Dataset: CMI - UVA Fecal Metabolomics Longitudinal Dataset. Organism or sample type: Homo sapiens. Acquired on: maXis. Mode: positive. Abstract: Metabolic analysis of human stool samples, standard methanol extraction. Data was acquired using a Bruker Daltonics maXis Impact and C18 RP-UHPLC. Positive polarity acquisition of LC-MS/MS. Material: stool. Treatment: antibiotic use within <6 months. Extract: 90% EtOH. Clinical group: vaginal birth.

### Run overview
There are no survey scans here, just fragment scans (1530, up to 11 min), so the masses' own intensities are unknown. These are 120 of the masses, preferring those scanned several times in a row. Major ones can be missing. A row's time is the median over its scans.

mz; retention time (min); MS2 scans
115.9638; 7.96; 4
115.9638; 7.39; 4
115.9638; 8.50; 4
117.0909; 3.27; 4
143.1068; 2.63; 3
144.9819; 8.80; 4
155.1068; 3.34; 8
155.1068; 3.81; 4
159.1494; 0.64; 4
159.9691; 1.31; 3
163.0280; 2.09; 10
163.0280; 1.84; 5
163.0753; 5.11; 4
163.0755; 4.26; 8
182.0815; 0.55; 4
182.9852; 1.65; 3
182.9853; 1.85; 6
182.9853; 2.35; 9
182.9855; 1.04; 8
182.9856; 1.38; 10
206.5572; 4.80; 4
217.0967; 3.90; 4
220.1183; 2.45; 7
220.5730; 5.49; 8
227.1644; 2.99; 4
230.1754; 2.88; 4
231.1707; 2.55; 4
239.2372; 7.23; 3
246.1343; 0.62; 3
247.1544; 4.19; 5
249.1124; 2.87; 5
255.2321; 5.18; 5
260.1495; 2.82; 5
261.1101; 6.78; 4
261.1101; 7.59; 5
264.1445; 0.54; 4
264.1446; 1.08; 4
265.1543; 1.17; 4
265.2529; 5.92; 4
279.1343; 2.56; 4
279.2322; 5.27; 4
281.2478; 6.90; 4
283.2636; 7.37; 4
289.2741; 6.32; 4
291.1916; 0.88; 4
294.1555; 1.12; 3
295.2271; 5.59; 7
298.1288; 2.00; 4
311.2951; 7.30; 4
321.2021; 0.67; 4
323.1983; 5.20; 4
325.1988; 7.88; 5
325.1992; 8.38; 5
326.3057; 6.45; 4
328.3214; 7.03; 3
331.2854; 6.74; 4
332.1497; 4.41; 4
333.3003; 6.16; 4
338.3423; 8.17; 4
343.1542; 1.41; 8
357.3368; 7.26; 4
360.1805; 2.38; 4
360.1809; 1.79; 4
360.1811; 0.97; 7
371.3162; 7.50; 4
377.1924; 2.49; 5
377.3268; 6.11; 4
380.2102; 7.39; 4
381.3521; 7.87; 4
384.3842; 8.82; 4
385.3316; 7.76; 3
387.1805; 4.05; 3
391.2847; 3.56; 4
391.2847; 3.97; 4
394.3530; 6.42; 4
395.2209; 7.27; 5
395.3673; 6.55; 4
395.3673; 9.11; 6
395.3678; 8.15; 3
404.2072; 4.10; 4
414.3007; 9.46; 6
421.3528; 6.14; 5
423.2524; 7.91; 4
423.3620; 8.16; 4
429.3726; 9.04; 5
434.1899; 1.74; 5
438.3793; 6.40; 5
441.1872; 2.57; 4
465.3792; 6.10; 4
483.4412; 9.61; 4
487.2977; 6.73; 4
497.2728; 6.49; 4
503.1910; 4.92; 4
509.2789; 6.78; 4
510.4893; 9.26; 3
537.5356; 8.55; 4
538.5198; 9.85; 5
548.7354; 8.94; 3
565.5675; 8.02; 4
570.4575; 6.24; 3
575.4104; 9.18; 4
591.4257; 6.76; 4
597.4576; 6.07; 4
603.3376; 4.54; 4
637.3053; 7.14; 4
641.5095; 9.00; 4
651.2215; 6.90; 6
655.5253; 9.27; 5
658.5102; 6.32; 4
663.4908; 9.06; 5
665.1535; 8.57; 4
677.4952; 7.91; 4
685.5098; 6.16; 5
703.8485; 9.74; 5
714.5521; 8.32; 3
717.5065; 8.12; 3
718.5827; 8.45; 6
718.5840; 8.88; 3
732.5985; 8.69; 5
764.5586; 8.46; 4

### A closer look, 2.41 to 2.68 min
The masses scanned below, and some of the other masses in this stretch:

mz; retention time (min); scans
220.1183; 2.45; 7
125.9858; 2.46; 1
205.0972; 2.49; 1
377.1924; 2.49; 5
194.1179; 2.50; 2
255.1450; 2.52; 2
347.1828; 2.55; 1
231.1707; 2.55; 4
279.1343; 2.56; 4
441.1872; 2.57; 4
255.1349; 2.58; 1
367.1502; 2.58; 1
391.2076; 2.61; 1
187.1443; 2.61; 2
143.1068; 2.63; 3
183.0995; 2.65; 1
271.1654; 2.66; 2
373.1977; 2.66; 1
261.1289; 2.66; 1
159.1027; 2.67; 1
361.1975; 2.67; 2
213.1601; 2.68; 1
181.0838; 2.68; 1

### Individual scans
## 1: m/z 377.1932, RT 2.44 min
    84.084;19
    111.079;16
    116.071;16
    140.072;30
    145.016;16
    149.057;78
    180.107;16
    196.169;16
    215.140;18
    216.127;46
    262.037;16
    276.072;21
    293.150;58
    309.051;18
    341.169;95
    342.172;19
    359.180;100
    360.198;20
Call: Best ion formula, uncertain: C16H29N2O8+. A better scan would help confirm this.

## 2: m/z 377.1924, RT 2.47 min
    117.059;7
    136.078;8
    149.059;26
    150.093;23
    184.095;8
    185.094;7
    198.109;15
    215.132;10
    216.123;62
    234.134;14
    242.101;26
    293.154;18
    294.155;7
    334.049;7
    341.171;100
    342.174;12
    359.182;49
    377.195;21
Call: C16H29N2O8+; most likely C16H28N2O8 as [M+H]+. No structure assigned. A better scan would help confirm this. Confidence 0.75.
Peak assignments:
  m/z 377.195 C16H29N2O8+ (precursor)
  m/z 359.182 C16H27N2O7+ loss of H2O
  m/z 341.171 C16H25N2O6+ loss of 2 H2O
  m/z 242.101 C11H16NO5+
  m/z 234.134 C10H20NO5+
  m/z 216.123 C10H18NO4+
  m/z 149.059 C9H9O2+

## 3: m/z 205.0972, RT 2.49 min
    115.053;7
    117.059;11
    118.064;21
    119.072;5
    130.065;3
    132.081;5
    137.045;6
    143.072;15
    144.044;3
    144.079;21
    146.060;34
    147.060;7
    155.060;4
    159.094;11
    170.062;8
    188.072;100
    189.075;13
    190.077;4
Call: The ion is C11H13N2O2+. A better scan would help confirm this.

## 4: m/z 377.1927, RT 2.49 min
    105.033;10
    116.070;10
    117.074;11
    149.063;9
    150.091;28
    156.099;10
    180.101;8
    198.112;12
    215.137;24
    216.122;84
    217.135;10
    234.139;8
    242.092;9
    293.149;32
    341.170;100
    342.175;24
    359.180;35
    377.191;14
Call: C16H29N2O8+; most likely C16H28N2O8 as [M+H]+. No structure assigned. Confidence 0.94.
Structure candidates for C16H28N2O8 [M+H]+, most likely first:
  CC(C)C(NCC(=O)C(O)C(O)C(O)CO)C(=O)N1CCCC1C(=O)O (in silico) 11%
  other 89%
Peak assignments:
  m/z 377.191 C16H29N2O8+ (precursor)
  m/z 359.180 C16H27N2O7+ loss of H2O
  m/z 341.170 C16H25N2O6+ loss of 2 H2O
  m/z 293.149 C15H21N2O4+
  m/z 216.122 C10H18NO4+
  m/z 198.112 C10H16NO3+
  m/z 180.101 C10H14NO2+
  m/z 150.091 C9H12NO+
  m/z 116.070 C5H10NO2+
  m/z 105.033 C7H5O+

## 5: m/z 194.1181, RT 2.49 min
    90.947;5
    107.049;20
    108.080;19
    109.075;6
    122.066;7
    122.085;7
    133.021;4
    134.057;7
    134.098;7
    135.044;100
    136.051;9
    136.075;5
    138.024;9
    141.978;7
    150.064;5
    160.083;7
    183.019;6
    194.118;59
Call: C11H16NO2+; most likely C11H15NO2 as [M+H]+. No structure assigned. Confidence 0.93.
Peak assignments:
  m/z 194.118 C11H16NO2+ (precursor)
  m/z 136.075 C8H10NO+ loss of C3H6O
  m/z 135.044 C8H7O2+ loss of C3H9N
  m/z 108.080 C7H10N+ loss of C4H6O2
  m/z 107.049 C7H7O+ loss of C4H9NO

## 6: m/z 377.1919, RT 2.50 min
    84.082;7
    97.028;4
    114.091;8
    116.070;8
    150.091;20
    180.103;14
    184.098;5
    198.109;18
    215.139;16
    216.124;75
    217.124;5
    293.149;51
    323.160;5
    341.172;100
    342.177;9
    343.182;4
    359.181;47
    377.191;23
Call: C16H29N2O8+; most likely C16H28N2O8 as [M+H]+. No structure assigned. Confidence 0.97. Likely class: Carboxylic acids and derivatives.
Structure candidates for C16H28N2O8 [M+H]+, most likely first:
  CC(C)C(NCC(=O)C(O)C(O)C(O)CO)C(=O)N1CCCC1C(=O)O (in silico) 14%
  other 86%
Peak assignments:
  m/z 377.191 C16H29N2O8+ (precursor)
  m/z 359.181 C16H27N2O7+ loss of H2O
  m/z 323.160 C16H23N2O5+ loss of 3 H2O
  m/z 293.149 C15H21N2O4+
  m/z 216.124 C10H18NO4+
  m/z 215.139 C10H19N2O3+
  m/z 184.098 C9H14NO3+
  m/z 150.091 C9H12NO+
  m/z 116.070 C5H10NO2+
  m/z 114.091 C6H12NO+
  m/z 97.028 C5H5O2+
  m/z 84.082 C5H10N+

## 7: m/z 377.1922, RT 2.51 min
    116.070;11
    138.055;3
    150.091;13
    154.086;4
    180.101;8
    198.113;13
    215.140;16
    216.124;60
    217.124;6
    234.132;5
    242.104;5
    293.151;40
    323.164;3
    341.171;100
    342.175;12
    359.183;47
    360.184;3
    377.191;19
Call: C16H29N2O8+; most likely C16H28N2O8 as [M+H]+. No structure assigned. Confidence 0.89.
Structure candidates for C16H28N2O8 [M+H]+, most likely first:
  CC(C)C(NCC(=O)C(O)C(O)C(O)CO)C(=O)N1CCCC1C(=O)O (in silico) 9%
  CC(C)C(NCC1(O)OC(CO)C(O)C1O)C(=O)N1CCCC1C(=O)O (in silico) 5%
  other 86%
Peak assignments:
  m/z 377.191 C16H29N2O8+ (precursor)
  m/z 341.171 C16H25N2O6+ loss of 2 H2O
  m/z 216.124 C10H18NO4+
  m/z 215.140 C10H19N2O3+
  m/z 198.113 C10H16NO3+
  m/z 180.101 C10H14NO2+
  m/z 150.091 C9H12NO+
  m/z 116.070 C5H10NO2+

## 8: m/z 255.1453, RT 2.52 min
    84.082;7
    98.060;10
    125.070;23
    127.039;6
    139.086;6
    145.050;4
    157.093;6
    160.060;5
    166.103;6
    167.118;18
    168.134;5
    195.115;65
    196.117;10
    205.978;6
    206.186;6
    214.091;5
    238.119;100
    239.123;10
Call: Losses from the precursor: NH3 to 238.119. By mass alone: 167.118 C9H15N2O+, 139.086 C7H11N2O+, 98.060 C5H8NO+. No formula scored well. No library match.

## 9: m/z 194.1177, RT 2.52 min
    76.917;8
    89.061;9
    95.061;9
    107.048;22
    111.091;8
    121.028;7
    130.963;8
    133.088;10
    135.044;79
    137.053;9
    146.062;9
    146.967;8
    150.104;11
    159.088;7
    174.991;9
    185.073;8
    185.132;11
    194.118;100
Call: C11H16NO2+; most likely C11H15NO2 as [M+H]+. No structure assigned. Confidence 0.83.
Peak assignments:
  m/z 194.118 C11H16NO2+ (precursor)
  m/z 150.104 C10H14O+•
  m/z 135.044 C8H7O2+ loss of C3H9N
  m/z 121.028 C7H5O2+ loss of C4H11N

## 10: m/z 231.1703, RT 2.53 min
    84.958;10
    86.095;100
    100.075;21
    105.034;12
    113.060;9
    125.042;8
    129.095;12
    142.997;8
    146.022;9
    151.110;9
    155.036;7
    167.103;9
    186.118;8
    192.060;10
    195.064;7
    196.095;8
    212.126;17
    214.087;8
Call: C11H23N2O3+; most likely C11H22N2O3 as [M+H]+. No structure assigned. Confidence 0.88. Likely class: Carboxylic acids and derivatives. A better scan would help confirm this.
Peak assignments:
  m/z 113.060 C6H9O2+
  m/z 105.034 C7H5O+
  m/z 100.075 C5H10NO+
  m/z 86.095 C5H12N+

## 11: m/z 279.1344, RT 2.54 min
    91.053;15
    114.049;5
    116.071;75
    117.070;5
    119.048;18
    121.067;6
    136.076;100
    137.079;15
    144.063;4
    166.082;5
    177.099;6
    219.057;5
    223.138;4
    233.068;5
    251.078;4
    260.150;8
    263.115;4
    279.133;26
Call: Likely tyrosyl-proline, NC(Cc1ccc(O)cc1)C(=O)N1CCCC1C(=O)O or a close isomer (C14H18N2O4, [M+H]+). Confidence 0.88. Likely class: Carboxylic acids and derivatives.
Peak assignments:
  m/z 279.133 C14H19N2O4+ (precursor)
  m/z 136.076 C8H10NO+
  m/z 119.048 C8H7O+
  m/z 117.070 C9H9+
  m/z 116.071 C5H10NO2+

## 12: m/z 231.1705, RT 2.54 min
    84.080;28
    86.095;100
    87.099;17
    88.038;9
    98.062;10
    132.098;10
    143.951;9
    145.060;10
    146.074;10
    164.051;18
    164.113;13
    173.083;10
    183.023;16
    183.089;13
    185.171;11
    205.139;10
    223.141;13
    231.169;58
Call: C11H23N2O3+; most likely C11H22N2O3 as [M+H]+. No structure assigned.

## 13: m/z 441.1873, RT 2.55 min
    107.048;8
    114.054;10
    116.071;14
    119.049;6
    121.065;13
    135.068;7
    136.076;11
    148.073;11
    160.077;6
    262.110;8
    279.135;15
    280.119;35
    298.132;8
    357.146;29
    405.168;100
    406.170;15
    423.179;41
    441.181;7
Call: C20H29N2O9+; most likely C20H28N2O9 as [M+H]+. No structure assigned.

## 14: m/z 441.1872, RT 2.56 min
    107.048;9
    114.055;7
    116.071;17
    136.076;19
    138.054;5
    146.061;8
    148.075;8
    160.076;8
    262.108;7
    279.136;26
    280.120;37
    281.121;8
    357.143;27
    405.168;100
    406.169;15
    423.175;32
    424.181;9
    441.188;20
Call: C20H29N2O9+; most likely C20H28N2O9 as [M+H]+. No structure assigned.

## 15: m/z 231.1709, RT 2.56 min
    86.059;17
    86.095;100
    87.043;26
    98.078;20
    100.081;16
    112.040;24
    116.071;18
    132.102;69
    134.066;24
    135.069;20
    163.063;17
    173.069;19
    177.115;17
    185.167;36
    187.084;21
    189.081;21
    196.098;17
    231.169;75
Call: The ion is C11H23N2O3+. A better scan would help confirm this.

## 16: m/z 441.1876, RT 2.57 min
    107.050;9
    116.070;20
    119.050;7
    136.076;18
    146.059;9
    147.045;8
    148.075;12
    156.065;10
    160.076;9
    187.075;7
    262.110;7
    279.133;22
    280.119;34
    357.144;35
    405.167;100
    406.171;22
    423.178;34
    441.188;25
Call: C20H29N2O9+; most likely C20H28N2O9 as [M+H]+. No structure assigned.

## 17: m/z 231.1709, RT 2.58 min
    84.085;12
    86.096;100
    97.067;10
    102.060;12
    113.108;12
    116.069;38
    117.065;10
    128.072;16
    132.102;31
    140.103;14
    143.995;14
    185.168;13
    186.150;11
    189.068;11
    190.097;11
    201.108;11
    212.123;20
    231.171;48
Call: The ion is C11H23N2O3+. A better scan would help confirm this.

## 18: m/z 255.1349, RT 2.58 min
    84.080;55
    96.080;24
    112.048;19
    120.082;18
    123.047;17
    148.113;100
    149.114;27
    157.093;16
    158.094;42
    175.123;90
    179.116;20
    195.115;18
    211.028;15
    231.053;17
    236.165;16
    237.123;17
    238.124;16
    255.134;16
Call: The ion is C12H19N2O4+. A better scan would help confirm this.

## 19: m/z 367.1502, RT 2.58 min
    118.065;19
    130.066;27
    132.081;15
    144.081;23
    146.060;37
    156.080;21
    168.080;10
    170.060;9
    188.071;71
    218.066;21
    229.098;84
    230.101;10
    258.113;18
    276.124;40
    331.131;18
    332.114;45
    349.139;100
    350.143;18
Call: Likely 1-beta-D-Glucopyranosyl-L-tryptophan, NC(Cc1cn(C2OC(CO)C(O)C(O)C2O)c2ccccc12)C(=O)O or a close isomer (C17H22N2O7, [M+H]+). Confidence 0.84.
Peak assignments:
  m/z 349.139 C17H21N2O6+ loss of H2O
  m/z 258.113 C15H16NO3+
  m/z 229.098 C13H13N2O2+
  m/z 218.066 C8H12NO6+
  m/z 188.071 C11H10NO2+
  m/z 170.060 C11H8NO+
  m/z 168.080 C12H10N+
  m/z 156.080 C11H10N+
  m/z 146.060 C9H8NO+
  m/z 144.081 C10H10N+
  m/z 132.081 C9H10N+
  m/z 130.066 C9H8N+
  m/z 118.065 C8H8N+

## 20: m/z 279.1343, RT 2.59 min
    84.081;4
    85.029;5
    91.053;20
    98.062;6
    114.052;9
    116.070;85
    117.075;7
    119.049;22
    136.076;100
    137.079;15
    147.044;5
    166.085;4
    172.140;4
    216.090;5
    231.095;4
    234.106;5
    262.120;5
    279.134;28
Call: Likely tyrosyl-proline, NC(Cc1ccc(O)cc1)C(=O)N1CCCC1C(=O)O or a close isomer (C14H18N2O4, [M+H]+). Confidence 0.75.
Peak assignments:
  m/z 279.134 C14H19N2O4+ (precursor)
  m/z 166.085 C9H12NO2+
  m/z 147.044 C9H7O2+
  m/z 136.076 C8H10NO+
  m/z 119.049 C8H7O+
  m/z 116.070 C5H10NO2+
  m/z 91.053 C7H7+
  m/z 85.029 C4H5O2+
  m/z 84.081 C5H10N+

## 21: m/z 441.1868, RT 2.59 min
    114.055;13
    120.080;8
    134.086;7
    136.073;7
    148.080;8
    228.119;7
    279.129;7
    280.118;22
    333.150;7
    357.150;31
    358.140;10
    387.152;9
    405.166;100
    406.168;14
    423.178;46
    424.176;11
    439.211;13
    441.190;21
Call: C20H29N2O9+; most likely C20H28N2O9 as [M+H]+. No structure assigned. A better scan would help confirm this. Confidence 0.89.
Structure candidates for C20H28N2O9 [M+H]+, most likely first:
  O=C(CNC(Cc1ccc(O)cc1)C(=O)N1CCCC1C(=O)O)C(O)C(O)C(O)CO (in silico) 6%
  O=C(O)C1CCCN1C(=O)C(Cc1ccc(O)cc1)NCC1(O)OC(CO)C(O)C1O (in silico) 5%
  other 89%
Peak assignments:
  m/z 441.190 C20H29N2O9+ (precursor)
  m/z 405.166 C20H25N2O7+ loss of 2 H2O
  m/z 280.118 C14H18NO5+
  m/z 120.080 C8H10N+
  m/z 114.055 C5H8NO2+

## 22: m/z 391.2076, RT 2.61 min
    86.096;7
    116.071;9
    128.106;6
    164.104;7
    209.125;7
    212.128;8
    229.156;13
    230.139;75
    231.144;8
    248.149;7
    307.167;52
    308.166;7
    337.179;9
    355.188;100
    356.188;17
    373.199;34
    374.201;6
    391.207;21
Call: C17H31N2O8+; most likely C17H30N2O8 as [M+H]+. No structure assigned.

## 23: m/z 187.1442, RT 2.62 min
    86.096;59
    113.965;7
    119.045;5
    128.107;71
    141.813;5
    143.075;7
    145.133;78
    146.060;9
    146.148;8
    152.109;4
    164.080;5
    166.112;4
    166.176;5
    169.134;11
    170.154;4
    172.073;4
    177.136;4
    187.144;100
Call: [M+H]+ of C9H18N2O2; a weak lead is N-(5-acetamidopentyl)acetamide, CC(=O)NCCCCCNC(C)=O or something close to it. A better scan would help confirm this. Confidence 0.69.
Structure candidates for C9H18N2O2 [M+H]+, most likely first:
  N-(5-acetamidopentyl)acetamide, CC(=O)NCCCCCNC(C)=O 46%
  other 54%
Peak assignments:
  m/z 187.144 C9H19N2O2+ (precursor)
  m/z 169.134 C9H17N2O+ loss of H2O
  m/z 145.133 C7H17N2O+ loss of C2H2O
  m/z 128.107 C7H14NO+ loss of C2H5NO
  m/z 86.096 C5H12N+

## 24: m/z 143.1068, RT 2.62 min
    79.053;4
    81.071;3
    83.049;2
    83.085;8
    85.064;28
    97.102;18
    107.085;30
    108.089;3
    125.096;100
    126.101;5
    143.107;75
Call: C8H15O2+; most likely C8H14O2 as [M+H]+. No structure assigned. Confidence 0.79.
Peak assignments:
  m/z 143.107 C8H15O2+ (precursor)
  m/z 125.096 C8H13O+ loss of H2O
  m/z 107.085 C8H11+ loss of 2 H2O
  m/z 97.102 C7H13+ loss of CH2O2
  m/z 85.064 C5H9O+ loss of C3H6O
  m/z 83.085 C6H11+ loss of C2H4O2

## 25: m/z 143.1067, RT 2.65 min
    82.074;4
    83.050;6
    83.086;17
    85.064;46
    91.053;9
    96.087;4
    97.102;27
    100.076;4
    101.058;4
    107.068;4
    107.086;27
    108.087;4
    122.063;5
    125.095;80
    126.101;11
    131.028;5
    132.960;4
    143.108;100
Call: C8H15O2+; most likely C8H14O2 as [M+H]+. No structure assigned. A better scan would help confirm this. Confidence 0.74.
Peak assignments:
  m/z 143.108 C8H15O2+ (precursor)
  m/z 107.086 C8H11+ loss of 2 H2O
  m/z 97.102 C7H13+ loss of CH2O2
  m/z 85.064 C5H9O+ loss of C3H6O
  m/z 83.086 C6H11+ loss of C2H4O2
  m/z 83.050 C5H7O+ loss of C3H8O

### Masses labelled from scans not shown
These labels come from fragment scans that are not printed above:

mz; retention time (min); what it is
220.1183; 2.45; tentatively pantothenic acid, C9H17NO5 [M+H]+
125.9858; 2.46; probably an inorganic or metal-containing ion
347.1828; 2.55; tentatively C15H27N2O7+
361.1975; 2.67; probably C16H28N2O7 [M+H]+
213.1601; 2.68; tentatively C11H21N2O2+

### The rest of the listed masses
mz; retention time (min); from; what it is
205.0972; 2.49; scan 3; probably C11H13N2O2+
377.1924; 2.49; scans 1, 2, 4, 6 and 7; probably C16H28N2O8 [M+H]+
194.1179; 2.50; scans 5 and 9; probably C11H15NO2 [M+H]+
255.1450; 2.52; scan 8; unknown
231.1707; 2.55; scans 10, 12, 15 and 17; probably C11H22N2O3 [M+H]+
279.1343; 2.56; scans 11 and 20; likely tyrosyl-proline or an isomer, C14H18N2O4 [M+H]+
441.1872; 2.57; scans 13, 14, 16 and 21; probably C20H28N2O9 [M+H]+
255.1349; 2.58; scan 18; probably C12H19N2O4+
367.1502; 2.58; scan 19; likely 1-beta-D-Glucopyranosyl-L-tryptophan or an isomer, C17H22N2O7 [M+H]+
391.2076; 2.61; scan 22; probably C17H30N2O8 [M+H]+
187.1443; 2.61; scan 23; tentatively N-(5-acetamidopentyl)acetamide or an isomer, C9H18N2O2 [M+H]+
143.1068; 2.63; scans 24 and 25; probably C8H14O2 [M+H]+
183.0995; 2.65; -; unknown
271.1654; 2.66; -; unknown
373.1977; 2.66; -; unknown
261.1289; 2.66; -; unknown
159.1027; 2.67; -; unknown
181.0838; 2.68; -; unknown